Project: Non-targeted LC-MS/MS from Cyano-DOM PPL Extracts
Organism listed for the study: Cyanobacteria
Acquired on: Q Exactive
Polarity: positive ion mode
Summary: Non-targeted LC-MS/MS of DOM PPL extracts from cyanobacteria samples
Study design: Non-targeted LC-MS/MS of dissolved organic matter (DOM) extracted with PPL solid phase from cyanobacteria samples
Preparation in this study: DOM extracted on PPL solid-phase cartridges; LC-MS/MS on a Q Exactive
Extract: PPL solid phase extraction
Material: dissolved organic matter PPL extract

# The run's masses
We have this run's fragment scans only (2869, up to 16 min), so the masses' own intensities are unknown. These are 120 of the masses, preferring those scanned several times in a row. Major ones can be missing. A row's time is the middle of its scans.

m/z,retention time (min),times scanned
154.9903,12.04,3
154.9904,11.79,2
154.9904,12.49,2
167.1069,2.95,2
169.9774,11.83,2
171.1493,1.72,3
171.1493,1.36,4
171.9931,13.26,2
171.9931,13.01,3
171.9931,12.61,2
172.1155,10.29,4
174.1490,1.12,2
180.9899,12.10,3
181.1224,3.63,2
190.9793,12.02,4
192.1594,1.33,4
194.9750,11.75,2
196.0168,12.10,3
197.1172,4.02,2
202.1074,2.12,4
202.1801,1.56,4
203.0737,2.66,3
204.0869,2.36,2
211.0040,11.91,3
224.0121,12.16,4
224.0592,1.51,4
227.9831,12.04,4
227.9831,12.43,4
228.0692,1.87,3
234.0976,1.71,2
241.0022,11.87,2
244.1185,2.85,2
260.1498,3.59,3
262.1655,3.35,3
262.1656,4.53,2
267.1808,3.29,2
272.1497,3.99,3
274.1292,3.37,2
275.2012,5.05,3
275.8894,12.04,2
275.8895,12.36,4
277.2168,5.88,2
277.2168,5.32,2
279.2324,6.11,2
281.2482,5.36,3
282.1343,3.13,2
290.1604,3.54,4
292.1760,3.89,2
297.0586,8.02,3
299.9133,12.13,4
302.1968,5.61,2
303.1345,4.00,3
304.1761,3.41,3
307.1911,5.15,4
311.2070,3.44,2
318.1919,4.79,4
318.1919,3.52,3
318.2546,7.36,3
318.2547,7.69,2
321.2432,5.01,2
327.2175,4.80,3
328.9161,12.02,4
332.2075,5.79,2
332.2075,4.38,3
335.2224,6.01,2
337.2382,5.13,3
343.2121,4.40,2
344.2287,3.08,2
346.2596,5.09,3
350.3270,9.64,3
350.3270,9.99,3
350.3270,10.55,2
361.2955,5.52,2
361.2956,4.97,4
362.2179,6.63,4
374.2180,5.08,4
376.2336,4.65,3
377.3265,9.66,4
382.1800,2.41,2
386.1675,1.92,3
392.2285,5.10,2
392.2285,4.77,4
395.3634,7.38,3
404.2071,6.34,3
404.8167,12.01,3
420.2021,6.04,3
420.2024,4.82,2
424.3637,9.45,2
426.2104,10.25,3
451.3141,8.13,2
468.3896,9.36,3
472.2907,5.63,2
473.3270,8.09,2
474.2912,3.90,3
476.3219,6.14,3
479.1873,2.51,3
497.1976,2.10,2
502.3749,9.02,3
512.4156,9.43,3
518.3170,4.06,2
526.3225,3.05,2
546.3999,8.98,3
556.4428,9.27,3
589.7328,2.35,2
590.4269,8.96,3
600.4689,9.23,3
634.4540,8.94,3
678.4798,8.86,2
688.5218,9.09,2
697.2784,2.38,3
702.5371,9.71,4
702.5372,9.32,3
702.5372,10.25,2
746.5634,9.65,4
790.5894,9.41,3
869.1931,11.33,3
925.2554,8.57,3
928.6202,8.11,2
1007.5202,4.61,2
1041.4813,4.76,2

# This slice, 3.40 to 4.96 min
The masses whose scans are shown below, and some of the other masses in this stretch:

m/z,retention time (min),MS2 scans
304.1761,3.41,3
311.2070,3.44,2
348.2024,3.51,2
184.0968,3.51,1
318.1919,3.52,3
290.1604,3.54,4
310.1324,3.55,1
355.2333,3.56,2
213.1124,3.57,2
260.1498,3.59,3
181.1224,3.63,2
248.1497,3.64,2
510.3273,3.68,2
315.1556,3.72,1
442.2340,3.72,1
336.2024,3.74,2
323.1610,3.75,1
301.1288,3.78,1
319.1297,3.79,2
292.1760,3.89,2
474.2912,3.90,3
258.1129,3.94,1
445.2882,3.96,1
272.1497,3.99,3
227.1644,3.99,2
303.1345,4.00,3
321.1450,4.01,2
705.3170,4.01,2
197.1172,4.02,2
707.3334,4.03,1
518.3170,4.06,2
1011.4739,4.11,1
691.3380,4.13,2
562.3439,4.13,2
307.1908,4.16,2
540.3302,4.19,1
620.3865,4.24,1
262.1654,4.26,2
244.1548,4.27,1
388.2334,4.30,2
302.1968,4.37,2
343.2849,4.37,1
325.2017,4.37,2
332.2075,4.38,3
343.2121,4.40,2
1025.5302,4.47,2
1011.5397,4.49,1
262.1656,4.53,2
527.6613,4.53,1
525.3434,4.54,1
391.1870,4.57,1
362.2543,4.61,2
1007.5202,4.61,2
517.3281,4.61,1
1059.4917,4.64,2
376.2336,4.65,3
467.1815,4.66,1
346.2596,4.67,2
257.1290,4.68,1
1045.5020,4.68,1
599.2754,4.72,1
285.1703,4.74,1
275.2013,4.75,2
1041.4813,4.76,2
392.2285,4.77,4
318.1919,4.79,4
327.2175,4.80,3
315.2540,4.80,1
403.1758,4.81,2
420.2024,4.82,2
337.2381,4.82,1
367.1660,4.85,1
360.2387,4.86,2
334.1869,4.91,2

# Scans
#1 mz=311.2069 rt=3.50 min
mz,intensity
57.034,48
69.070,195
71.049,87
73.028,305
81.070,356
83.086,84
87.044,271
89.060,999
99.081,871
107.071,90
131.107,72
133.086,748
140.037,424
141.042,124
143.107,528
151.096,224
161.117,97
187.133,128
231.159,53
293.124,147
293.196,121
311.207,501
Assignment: C14H31O7+; most likely C14H30O7 as [M+H]+. No structure assigned.
Possible structures for C14H30O7 [M+H]+ (probability):
  CCC(CO)(COCCO)COCCOCCOCCO (in silico): 0.13
  CCC(CO)(CO)COCCOCCOCCOCCO: 0.04
  something else: 0.83
Peak formulas, by exact mass:
  311.207 = C14H31O7+ precursor
  293.196 = C14H29O6+ (loss of H2O)
  231.159 = C12H23O4+
  161.117 = C8H17O3+
  151.096 = C6H15O4+
  143.107 = C8H15O2+
  133.086 = C6H13O3+
  131.107 = C7H15O2+
  107.071 = C4H11O3+
  99.081 = C6H11O+
  89.060 = C4H9O2+
  87.044 = C4H7O2+
  83.086 = C6H11+
  81.070 = C6H9+
  73.028 = C3H5O2+
  71.049 = C4H7O+
  69.070 = C5H9+
  57.034 = C3H5O+

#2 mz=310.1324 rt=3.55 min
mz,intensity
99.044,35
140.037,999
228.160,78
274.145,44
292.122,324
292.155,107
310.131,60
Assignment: C12H24NO6S+; most likely C12H23NO6S as [M+H]+. No structure assigned. Likely class: Fatty Acyls.
Possible structures for C12H23NO6S [M+H]+ (probability):
  CN(CCS(=O)(=O)O)C(=O)CCCCCCCC(=O)O (in silico): 0.24
  something else: 0.76
Peak formulas, by exact mass:
  310.131 = C12H24NO6S+ precursor
  292.122 = C12H22NO5S+ (loss of H2O)
  228.160 = C12H22NO3+ (loss of H2O3S)
  140.037 = C3H10NO3S+

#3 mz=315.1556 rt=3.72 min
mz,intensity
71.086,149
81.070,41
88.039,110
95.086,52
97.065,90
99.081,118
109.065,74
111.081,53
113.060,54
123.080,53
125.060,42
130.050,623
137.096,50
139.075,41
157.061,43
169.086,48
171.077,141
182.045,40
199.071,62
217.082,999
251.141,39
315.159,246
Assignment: Composition C14H23N2O6+; not identified further. Likely class: Carboxylic acids and derivatives.
Peak formulas, by exact mass:
  315.159 = C14H23N2O6+ precursor
  217.082 = C8H13N2O5+ (loss of C6H10O)
  199.071 = C8H11N2O4+
  182.045 = C8H8NO4+
  171.077 = C7H11N2O3+
  169.086 = C9H13O3+
  157.061 = C6H9N2O3+
  139.075 = C8H11O2+
  137.096 = C9H13O+
  130.050 = C5H8NO3+
  125.060 = C7H9O2+
  123.080 = C8H11O+
  113.060 = C6H9O2+
  111.081 = C7H11O+
  109.065 = C7H9O+
  99.081 = C6H11O+
  97.065 = C6H9O+
  95.086 = C7H11+
  88.039 = C3H6NO2+
  81.070 = C6H9+
  71.086 = C5H11+

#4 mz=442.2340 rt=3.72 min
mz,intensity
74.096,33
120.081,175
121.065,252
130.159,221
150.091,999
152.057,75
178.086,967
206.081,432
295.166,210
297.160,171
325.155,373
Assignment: C24H32N3O5+; most likely C24H31N3O5 as [M+H]+. No structure assigned. Likely class: Carboxylic acids and derivatives.
Peak formulas, by exact mass:
  325.155 = C19H21N2O3+
  297.160 = C18H21N2O2+
  295.166 = C15H23N2O4+
  206.081 = C11H12NO3+
  178.086 = C10H12NO2+
  150.091 = C9H12NO+
  130.159 = C8H20N+
  121.065 = C8H9O+
  120.081 = C8H10N+

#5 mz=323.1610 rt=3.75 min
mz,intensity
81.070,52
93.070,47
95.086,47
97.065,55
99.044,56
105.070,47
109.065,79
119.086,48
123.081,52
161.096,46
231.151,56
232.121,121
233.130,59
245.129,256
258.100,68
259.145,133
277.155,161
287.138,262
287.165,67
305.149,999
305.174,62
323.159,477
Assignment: C16H23N2O5+; most likely C16H22N2O5 as [M+H]+. No structure assigned.
Peak formulas, by exact mass:
  323.159 = C16H23N2O5+ precursor
  305.149 = C16H21N2O4+ (loss of H2O)
  287.138 = C16H19N2O3+ (loss of 2 H2O)
  277.155 = C15H21N2O3+ (loss of CH2O2)
  259.145 = C15H19N2O2+ (loss of CH2O2 + H2O)
  245.129 = C14H17N2O2+ (loss of C2H6O3)
  232.121 = C13H16N2O2+•
  161.096 = C11H13O+
  123.081 = C8H11O+
  119.086 = C9H11+
  109.065 = C7H9O+
  105.070 = C8H9+
  99.044 = C5H7O2+
  97.065 = C6H9O+
  95.086 = C7H11+
  93.070 = C7H9+
  81.070 = C6H9+

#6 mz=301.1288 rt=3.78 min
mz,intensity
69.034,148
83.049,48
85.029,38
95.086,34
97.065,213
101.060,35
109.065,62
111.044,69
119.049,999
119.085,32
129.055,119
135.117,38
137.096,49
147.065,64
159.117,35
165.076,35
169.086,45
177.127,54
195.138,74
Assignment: Composition C14H21O7+; not identified further. Likely class: Benzene and substituted derivatives.
Peak formulas, by exact mass:
  195.138 = C12H19O2+
  177.127 = C12H17O+
  169.086 = C9H13O3+
  147.065 = C6H11O4+
  137.096 = C9H13O+
  129.055 = C6H9O3+
  119.049 = C8H7O+
  111.044 = C6H7O2+
  109.065 = C7H9O+
  97.065 = C6H9O+
  83.049 = C5H7O+
  69.034 = C4H5O+

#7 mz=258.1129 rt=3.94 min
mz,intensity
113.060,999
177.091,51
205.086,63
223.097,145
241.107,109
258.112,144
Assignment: The ion is best explained as C15H16NO3+.
Peak formulas, by exact mass:
  258.112 = C15H16NO3+ precursor
  205.086 = C12H13O3+ (loss of C3H3N)
  177.091 = C11H13O2+ (loss of C4H3NO)
  113.060 = C6H9O2+

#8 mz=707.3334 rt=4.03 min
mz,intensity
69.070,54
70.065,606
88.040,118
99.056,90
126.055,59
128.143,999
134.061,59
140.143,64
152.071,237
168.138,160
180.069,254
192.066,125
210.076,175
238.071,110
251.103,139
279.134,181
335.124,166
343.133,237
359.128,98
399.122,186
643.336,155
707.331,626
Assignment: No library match. Formula candidates: C42H47N2O8+ 0.40. Fragments with one fitting formula: 152.071 C8H10NO2+, 140.143 C9H18N+, 128.143 C8H18N+, 126.055 C6H8NO2+, 99.056 C4H7N2O+, 88.040 C3H6NO2+, 70.065 C4H8N+, 69.070 C5H9+. Commonly read as 70.065 (proline immonium), though other structures fit.

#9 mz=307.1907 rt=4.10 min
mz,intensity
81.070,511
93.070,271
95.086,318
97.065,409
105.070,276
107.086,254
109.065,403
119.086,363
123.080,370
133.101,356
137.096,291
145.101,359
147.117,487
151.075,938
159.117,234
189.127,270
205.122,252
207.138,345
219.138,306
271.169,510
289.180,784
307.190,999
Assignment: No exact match. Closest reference: FA 18:2;O3 ([M+H-2H2O]+ 293.2111), shifted by +13.9793 (+O -H2). That gives C18H27O4+. The formula is firmer than the structure.
Peak formulas, by exact mass:
  307.190 = C18H27O4+ precursor
  289.180 = C18H25O3+ (loss of H2O)
  271.169 = C18H23O2+ (loss of 2 H2O)
  159.117 = C12H15+
  151.075 = C9H11O2+
  147.117 = C11H15+
  145.101 = C11H13+
  137.096 = C9H13O+
  133.101 = C10H13+
  123.080 = C8H11O+
  119.086 = C9H11+
  109.065 = C7H9O+
  107.086 = C8H11+
  105.070 = C8H9+
  97.065 = C6H9O+
  95.086 = C7H11+
  93.070 = C7H9+
  81.070 = C6H9+

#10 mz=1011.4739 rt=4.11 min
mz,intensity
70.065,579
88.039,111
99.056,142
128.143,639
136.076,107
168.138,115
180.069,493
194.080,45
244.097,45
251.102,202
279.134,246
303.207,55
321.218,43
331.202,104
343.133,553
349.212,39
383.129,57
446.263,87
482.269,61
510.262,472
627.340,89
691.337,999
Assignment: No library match. Formula: undetermined. Fragments with one fitting formula: 128.143 C8H18N+, 99.056 C4H7N2O+, 88.039 C3H6NO2+, 70.065 C4H8N+. Commonly read as 70.065 (proline immonium), though other structures fit.

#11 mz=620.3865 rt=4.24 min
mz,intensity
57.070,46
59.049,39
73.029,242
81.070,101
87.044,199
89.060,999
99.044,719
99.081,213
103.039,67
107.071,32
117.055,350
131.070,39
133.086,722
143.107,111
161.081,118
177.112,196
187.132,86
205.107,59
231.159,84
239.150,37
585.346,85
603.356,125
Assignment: C27H58NO14+; most likely C27H54O14 as [M+NH4]+. No structure assigned.
Peak formulas, by exact mass:
  231.159 = C12H23O4+
  205.107 = C9H17O5+
  187.132 = C10H19O3+
  177.112 = C8H17O4+
  161.081 = C7H13O4+
  143.107 = C8H15O2+
  133.086 = C6H13O3+
  117.055 = C5H9O3+
  103.039 = C4H7O3+
  99.081 = C6H11O+
  99.044 = C5H7O2+
  89.060 = C4H9O2+
  87.044 = C4H7O2+
  81.070 = C6H9+
  73.029 = C3H5O2+
  57.070 = C4H9+

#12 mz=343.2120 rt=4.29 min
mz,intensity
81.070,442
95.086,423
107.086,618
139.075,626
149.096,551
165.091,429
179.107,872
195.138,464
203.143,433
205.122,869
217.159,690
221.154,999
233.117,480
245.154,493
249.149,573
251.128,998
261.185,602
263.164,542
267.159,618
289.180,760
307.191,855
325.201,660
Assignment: C18H31O6+; most likely C18H30O6 as [M+H]+. No structure assigned.
Peak formulas, by exact mass:
  325.201 = C18H29O5+ (loss of H2O)
  307.191 = C18H27O4+ (loss of 2 H2O)
  289.180 = C18H25O3+ (loss of 3 H2O)
  267.159 = C15H23O4+ (loss of C3H8O2)
  263.164 = C16H23O3+
  261.185 = C17H25O2+
  249.149 = C15H21O3+
  245.154 = C16H21O2+
  221.154 = C14H21O2+
  217.159 = C15H21O+
  195.138 = C12H19O2+
  179.107 = C11H15O2+
  165.091 = C10H13O2+
  149.096 = C10H13O+
  139.075 = C8H11O2+
  107.086 = C8H11+
  95.086 = C7H11+
  81.070 = C6H9+

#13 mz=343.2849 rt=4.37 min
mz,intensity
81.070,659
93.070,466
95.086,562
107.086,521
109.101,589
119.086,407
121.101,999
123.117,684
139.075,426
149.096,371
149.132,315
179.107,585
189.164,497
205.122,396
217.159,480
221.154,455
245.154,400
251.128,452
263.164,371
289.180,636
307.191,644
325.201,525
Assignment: C20H39O4+; most likely C20H38O4 as [M+H]+. No structure assigned.
Peak formulas, by exact mass:
  179.107 = C11H15O2+
  149.132 = C11H17+
  149.096 = C10H13O+
  139.075 = C8H11O2+
  123.117 = C9H15+
  121.101 = C9H13+
  119.086 = C9H11+
  109.101 = C8H13+
  107.086 = C8H11+
  95.086 = C7H11+
  93.070 = C7H9+
  81.070 = C6H9+

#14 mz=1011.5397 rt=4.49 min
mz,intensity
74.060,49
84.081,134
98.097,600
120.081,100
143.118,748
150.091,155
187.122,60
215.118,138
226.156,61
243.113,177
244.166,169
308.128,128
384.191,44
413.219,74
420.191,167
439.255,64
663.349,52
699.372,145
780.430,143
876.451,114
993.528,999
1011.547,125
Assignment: Ion formula probably C50H75N8O14+. Another ion of the same compound would help confirm this.
Peak formulas, by exact mass:
  1011.547 = C50H75N8O14+ precursor
  993.528 = C50H73N8O13+ (loss of H2O)
  420.191 = C24H26N3O4+
  384.191 = C21H26N3O4+
  308.128 = C19H18NO3+
  244.166 = C11H22N3O3+
  243.113 = C14H15N2O2+
  226.156 = C11H20N3O2+
  215.118 = C13H15N2O+
  187.122 = C12H15N2+
  150.091 = C9H12NO+
  143.118 = C7H15N2O+
  120.081 = C8H10N+
  98.097 = C6H12N+
  84.081 = C5H10N+
  74.060 = C3H8NO+

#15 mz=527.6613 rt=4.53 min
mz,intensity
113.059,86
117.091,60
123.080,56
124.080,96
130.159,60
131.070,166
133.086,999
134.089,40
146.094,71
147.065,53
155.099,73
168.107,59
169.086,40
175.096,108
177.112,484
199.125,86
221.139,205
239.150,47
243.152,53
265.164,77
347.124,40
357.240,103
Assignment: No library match. Formula: undetermined. Fragments with one fitting formula: 133.086 C6H13O3+, 130.159 C8H20N+. Commonly read as 133.086 (polyethylene glycol unit), though other structures fit.

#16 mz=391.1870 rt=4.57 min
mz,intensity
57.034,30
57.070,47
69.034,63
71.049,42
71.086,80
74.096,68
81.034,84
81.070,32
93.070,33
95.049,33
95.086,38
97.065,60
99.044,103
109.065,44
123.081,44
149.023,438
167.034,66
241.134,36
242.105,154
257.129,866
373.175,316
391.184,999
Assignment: C20H27N2O6+; most likely C20H26N2O6 as [M+H]+. No structure assigned.
Peak formulas, by exact mass:
  391.184 = C20H27N2O6+ precursor
  373.175 = C20H25N2O5+ (loss of H2O)
  257.129 = C15H17N2O2+
  242.105 = C14H14N2O2+•
  241.134 = C15H17N2O+
  167.034 = C8H7O4+
  149.023 = C8H5O3+
  123.081 = C8H11O+
  109.065 = C7H9O+
  99.044 = C5H7O2+
  97.065 = C6H9O+
  95.086 = C7H11+
  81.034 = C5H5O+
  74.096 = C4H12N+
  71.086 = C5H11+
  71.049 = C4H7O+
  69.034 = C4H5O+
  57.070 = C4H9+

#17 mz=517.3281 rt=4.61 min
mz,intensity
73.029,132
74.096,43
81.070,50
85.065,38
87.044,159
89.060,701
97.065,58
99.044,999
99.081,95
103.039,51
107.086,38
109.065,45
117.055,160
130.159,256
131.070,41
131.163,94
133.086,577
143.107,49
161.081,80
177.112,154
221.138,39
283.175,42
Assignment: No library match. Formula candidates: C29H45N2O6+ 0.67. Assuming C29H45N2O6+: peaks explained: 161.081 C7H13O4+, 143.107 C8H15O2+, 131.070 C6H11O3+, 130.159 C8H20N+, 117.055 C5H9O3+, 109.065 C7H9O+, 103.039 C4H7O3+, 99.081 C6H11O+, 99.044 C5H7O2+, 97.065 C6H9O+, 87.044 C4H7O2+, 81.070 C6H9+, 74.096 C4H12N+, 73.029 C3H5O2+.

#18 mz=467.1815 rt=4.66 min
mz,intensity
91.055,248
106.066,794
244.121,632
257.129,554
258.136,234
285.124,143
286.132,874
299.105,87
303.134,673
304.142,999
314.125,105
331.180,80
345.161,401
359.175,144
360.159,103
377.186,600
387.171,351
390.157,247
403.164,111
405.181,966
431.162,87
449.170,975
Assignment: C25H27N2O7+; most likely C25H26N2O7 as [M+H]+. No structure assigned.
Peak formulas, by exact mass:
  449.170 = C25H25N2O6+ (loss of H2O)
  431.162 = C25H23N2O5+ (loss of 2 H2O)
  405.181 = C24H25N2O4+ (loss of CH2O3)
  403.164 = C24H23N2O4+ (loss of CH2O2 + H2O)
  390.157 = C23H22N2O4+•
  387.171 = C24H23N2O3+ (loss of CH4O4)
  377.186 = C23H25N2O3+ (loss of C2H2O4)
  360.159 = C23H22NO3+
  359.175 = C23H23N2O2+
  345.161 = C22H21N2O2+
  331.180 = C22H23N2O+
  314.125 = C14H20NO7+
  304.142 = C16H20N2O4+•
  303.134 = C16H19N2O4+
  286.132 = C16H18N2O3+•
  285.124 = C16H17N2O3+
  258.136 = C15H18N2O2+•
  257.129 = C15H17N2O2+
  244.121 = C14H16N2O2+•
  106.066 = C7H8N+
  91.055 = C7H7+

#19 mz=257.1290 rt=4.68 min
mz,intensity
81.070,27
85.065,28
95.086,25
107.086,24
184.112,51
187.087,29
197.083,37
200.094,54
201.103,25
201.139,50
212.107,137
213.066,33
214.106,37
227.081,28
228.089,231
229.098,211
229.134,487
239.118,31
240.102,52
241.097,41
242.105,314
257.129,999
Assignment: Composition C15H17N2O2+; not identified further.
Peak formulas, by exact mass:
  257.129 = C15H17N2O2+ precursor
  242.105 = C14H14N2O2+•
  241.097 = C14H13N2O2+ (loss of CH4)
  240.102 = C15H14NO2+ (loss of NH3)
  239.118 = C15H15N2O+ (loss of H2O)
  229.134 = C14H17N2O+ (loss of CO)
  228.089 = C13H12N2O2+•
  227.081 = C13H11N2O2+ (loss of C2H6)
  213.066 = C12H9N2O2+ (loss of C3H8)
  212.107 = C14H14NO+ (loss of CH3NO)
  201.139 = C13H17N2+ (loss of C2O2)
  201.103 = C12H13N2O+ (loss of C3H4O)
  200.094 = C12H12N2O+•
  187.087 = C11H11N2O+ (loss of C4H6O)
  184.112 = C13H14N+ (loss of C2H3NO2)
  107.086 = C8H11+
  95.086 = C7H11+
  85.065 = C5H9O+
  81.070 = C6H9+

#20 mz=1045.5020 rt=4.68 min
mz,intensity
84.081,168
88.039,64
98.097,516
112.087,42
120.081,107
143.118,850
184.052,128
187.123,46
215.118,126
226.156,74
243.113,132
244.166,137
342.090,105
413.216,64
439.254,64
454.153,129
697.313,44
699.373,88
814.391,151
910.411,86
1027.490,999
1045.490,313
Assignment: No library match. Formula: undetermined. Losses from the precursor: H2O to 1027.490. Fragments with one fitting formula: 143.118 C7H15N2O+, 120.081 C8H10N+, 98.097 C6H12N+, 88.039 C3H6NO2+, 84.081 C5H10N+. Commonly read as 84.081 (lysine or pipecolate immonium), though other structures fit.

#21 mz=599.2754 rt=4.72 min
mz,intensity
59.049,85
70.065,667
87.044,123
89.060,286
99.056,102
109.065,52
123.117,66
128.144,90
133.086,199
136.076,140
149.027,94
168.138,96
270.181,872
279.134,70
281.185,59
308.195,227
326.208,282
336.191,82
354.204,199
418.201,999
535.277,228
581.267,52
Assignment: C27H43N4O9S+; most likely C27H42N4O9S as [M+H]+. No structure assigned. Likely class: Carboxylic acids and derivatives.
Peak formulas, by exact mass:
  581.267 = C27H41N4O8S+ (loss of H2O)
  535.277 = C26H39N4O8+ (loss of CH4OS)
  354.204 = C17H28N3O5+
  326.208 = C16H28N3O4+
  281.185 = C15H25N2O3+
  279.134 = C14H19N2O4+
  270.181 = C13H24N3O3+
  168.138 = C10H18NO+
  149.027 = C5H9O3S+
  136.076 = C8H10NO+
  133.086 = C6H13O3+
  128.144 = C8H18N+
  123.117 = C9H15+
  109.065 = C7H9O+
  99.056 = C4H7N2O+
  89.060 = C4H9O2+
  87.044 = C4H7O2+
  70.065 = C4H8N+
  59.049 = C3H7O+

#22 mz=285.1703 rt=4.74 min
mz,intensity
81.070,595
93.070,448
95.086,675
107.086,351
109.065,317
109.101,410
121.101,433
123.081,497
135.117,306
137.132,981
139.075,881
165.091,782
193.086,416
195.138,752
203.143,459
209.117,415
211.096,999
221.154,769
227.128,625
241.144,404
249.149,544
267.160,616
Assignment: Composition C15H25O5+; not identified further.
Peak formulas, by exact mass:
  267.160 = C15H23O4+ (loss of H2O)
  249.149 = C15H21O3+ (loss of 2 H2O)
  241.144 = C13H21O4+ (loss of C2H4O)
  227.128 = C12H19O4+ (loss of C3H6O)
  221.154 = C14H21O2+ (loss of CH2O2 + H2O)
  211.096 = C11H15O4+ (loss of C4H10O)
  209.117 = C12H17O3+ (loss of C3H8O2)
  203.143 = C14H19O+
  195.138 = C12H19O2+ (loss of C3H6O3)
  165.091 = C10H13O2+
  139.075 = C8H11O2+
  137.132 = C10H17+
  135.117 = C10H15+
  123.081 = C8H11O+
  121.101 = C9H13+
  109.101 = C8H13+
  109.065 = C7H9O+
  107.086 = C8H11+
  95.086 = C7H11+
  93.070 = C7H9+
  81.070 = C6H9+

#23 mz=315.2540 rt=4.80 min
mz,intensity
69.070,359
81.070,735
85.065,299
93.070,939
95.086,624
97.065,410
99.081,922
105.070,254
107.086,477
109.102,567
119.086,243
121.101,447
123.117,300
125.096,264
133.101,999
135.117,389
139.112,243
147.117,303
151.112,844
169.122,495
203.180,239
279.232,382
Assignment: Composition C18H35O4+; not identified further.
Peak formulas, by exact mass:
  279.232 = C18H31O2+ (loss of 2 H2O)
  203.180 = C15H23+
  169.122 = C10H17O2+
  151.112 = C10H15O+
  147.117 = C11H15+
  139.112 = C9H15O+
  135.117 = C10H15+
  133.101 = C10H13+
  125.096 = C8H13O+
  123.117 = C9H15+
  121.101 = C9H13+
  119.086 = C9H11+
  109.102 = C8H13+
  107.086 = C8H11+
  105.070 = C8H9+
  99.081 = C6H11O+
  97.065 = C6H9O+
  95.086 = C7H11+
  93.070 = C7H9+
  85.065 = C5H9O+
  81.070 = C6H9+
  69.070 = C5H9+

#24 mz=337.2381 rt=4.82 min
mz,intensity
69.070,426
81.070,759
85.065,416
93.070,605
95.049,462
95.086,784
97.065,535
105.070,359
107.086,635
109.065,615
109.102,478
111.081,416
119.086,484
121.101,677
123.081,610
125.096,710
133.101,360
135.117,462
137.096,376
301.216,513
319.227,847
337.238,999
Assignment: C20H33O4+; most likely C20H32O4 as [M+H]+. No structure assigned.
Peak formulas, by exact mass:
  337.238 = C20H33O4+ precursor
  319.227 = C20H31O3+ (loss of H2O)
  301.216 = C20H29O2+ (loss of 2 H2O)
  137.096 = C9H13O+
  135.117 = C10H15+
  133.101 = C10H13+
  125.096 = C8H13O+
  123.081 = C8H11O+
  121.101 = C9H13+
  119.086 = C9H11+
  111.081 = C7H11O+
  109.102 = C8H13+
  109.065 = C7H9O+
  107.086 = C8H11+
  105.070 = C8H9+
  97.065 = C6H9O+
  95.086 = C7H11+
  95.049 = C6H7O+
  93.070 = C7H9+
  85.065 = C5H9O+
  81.070 = C6H9+
  69.070 = C5H9+

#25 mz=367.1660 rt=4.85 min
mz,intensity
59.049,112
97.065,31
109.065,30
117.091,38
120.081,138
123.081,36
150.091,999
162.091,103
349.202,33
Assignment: Composition C21H23N2O4+; not identified further.
Peak formulas, by exact mass:
  162.091 = C10H12NO+
  150.091 = C9H12NO+
  120.081 = C8H10N+
  59.049 = C3H7O+

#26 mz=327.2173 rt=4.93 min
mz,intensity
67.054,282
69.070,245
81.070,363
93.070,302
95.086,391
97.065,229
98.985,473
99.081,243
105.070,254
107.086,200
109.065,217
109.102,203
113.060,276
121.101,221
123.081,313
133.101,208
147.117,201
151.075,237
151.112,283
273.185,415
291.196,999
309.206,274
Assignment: Composition C18H31O5+; not identified further.
Peak formulas, by exact mass:
  309.206 = C18H29O4+ (loss of H2O)
  291.196 = C18H27O3+ (loss of 2 H2O)
  273.185 = C18H25O2+ (loss of 3 H2O)
  151.112 = C10H15O+
  151.075 = C9H11O2+
  147.117 = C11H15+
  133.101 = C10H13+
  123.081 = C8H11O+
  121.101 = C9H13+
  113.060 = C6H9O2+
  109.102 = C8H13+
  109.065 = C7H9O+
  107.086 = C8H11+
  105.070 = C8H9+
  99.081 = C6H11O+
  97.065 = C6H9O+
  95.086 = C7H11+
  93.070 = C7H9+
  81.070 = C6H9+
  69.070 = C5H9+
  67.054 = C5H7+

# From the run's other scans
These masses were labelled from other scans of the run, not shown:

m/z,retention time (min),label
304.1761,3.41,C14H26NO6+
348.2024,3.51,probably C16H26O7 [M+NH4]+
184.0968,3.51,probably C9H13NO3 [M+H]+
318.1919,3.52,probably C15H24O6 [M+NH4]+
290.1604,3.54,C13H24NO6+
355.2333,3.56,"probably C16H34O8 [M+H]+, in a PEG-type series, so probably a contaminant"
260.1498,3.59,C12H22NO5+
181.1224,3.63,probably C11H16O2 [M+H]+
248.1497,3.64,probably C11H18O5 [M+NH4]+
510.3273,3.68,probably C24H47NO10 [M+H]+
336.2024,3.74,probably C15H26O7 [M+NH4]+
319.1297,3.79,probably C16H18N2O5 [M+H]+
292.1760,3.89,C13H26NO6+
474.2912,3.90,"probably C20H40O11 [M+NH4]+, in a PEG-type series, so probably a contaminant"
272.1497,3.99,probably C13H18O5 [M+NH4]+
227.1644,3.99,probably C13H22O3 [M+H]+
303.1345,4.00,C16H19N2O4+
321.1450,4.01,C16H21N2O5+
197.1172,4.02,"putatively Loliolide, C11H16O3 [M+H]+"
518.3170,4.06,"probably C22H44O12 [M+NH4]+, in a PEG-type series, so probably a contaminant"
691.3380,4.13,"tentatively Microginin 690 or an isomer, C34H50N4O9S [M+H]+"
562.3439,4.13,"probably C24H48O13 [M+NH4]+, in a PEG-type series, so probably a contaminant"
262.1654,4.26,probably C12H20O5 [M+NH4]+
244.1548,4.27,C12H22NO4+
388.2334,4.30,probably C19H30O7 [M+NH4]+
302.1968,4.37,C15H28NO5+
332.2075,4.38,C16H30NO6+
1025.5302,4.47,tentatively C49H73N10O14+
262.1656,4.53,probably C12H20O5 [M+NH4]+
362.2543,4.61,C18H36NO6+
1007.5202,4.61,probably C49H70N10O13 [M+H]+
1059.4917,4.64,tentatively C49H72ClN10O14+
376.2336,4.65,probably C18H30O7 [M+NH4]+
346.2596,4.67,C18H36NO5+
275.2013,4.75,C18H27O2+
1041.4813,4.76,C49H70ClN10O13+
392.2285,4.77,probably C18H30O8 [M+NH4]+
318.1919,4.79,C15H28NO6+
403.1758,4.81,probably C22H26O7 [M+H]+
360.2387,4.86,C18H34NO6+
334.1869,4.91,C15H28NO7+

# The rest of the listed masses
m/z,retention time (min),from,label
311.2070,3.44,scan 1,"probably C14H30O7 [M+H]+, in a PEG-type series, so probably a contaminant"
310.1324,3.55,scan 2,probably C12H23NO6S [M+H]+
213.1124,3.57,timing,probably [M+H-H2O]+ of the molecule that gives 248.1497 (C11H18O5)
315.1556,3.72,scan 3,C14H23N2O6+
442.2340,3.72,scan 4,probably C24H31N3O5 [M+H]+
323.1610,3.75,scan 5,probably C16H22N2O5 [M+H]+
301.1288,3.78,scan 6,C14H21O7+
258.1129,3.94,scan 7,C15H16NO3+
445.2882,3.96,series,"likely a PEG-type polymer or detergent, one of a series with steps of C2H4O"
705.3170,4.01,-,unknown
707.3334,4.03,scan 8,unknown
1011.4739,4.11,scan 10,unknown
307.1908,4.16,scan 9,C18H27O4+
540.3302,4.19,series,"likely a PEG-type polymer or detergent, one of a series with steps of C2H4O"
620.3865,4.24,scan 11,probably C27H54O14 [M+NH4]+
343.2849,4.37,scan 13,probably C20H38O4 [M+H]+
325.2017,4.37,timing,probably [M+H-H2O]+ of the molecule that gives 343.2121 (C18H30O6)
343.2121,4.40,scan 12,probably C18H30O6 [M+H]+
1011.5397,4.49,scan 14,tentatively C50H75N8O14+
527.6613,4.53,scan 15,unknown
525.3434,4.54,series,"likely a PEG-type polymer or detergent, one of a series with steps of C2H4O"
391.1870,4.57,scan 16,probably C20H26N2O6 [M+H]+
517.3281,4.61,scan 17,unknown
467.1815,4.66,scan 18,probably C25H26N2O7 [M+H]+
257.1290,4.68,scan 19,C15H17N2O2+
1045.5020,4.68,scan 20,unknown
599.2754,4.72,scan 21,probably C27H42N4O9S [M+H]+
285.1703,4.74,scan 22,C15H25O5+
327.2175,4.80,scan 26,C18H31O5+
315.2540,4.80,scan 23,C18H35O4+
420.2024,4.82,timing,probably [M+NH4]+ of the molecule that gives 403.1758 (C22H26O7)
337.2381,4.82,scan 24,probably C20H32O4 [M+H]+
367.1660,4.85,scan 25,C21H23N2O4+

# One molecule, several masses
- At 3.64 min, 2 masses probably come from one molecule, C11H18O5: 248.1497 [M+NH4]+ and 213.1124 [M+H-H2O]+.
- At 4.40 min, 2 masses probably come from one molecule, C18H30O6: 343.2121 [M+H]+ and 325.2017 [M+H-H2O]+.
- At 4.81 min, 2 masses probably come from one molecule, C22H26O7: 403.1758 [M+H]+ and 420.2024 [M+NH4]+.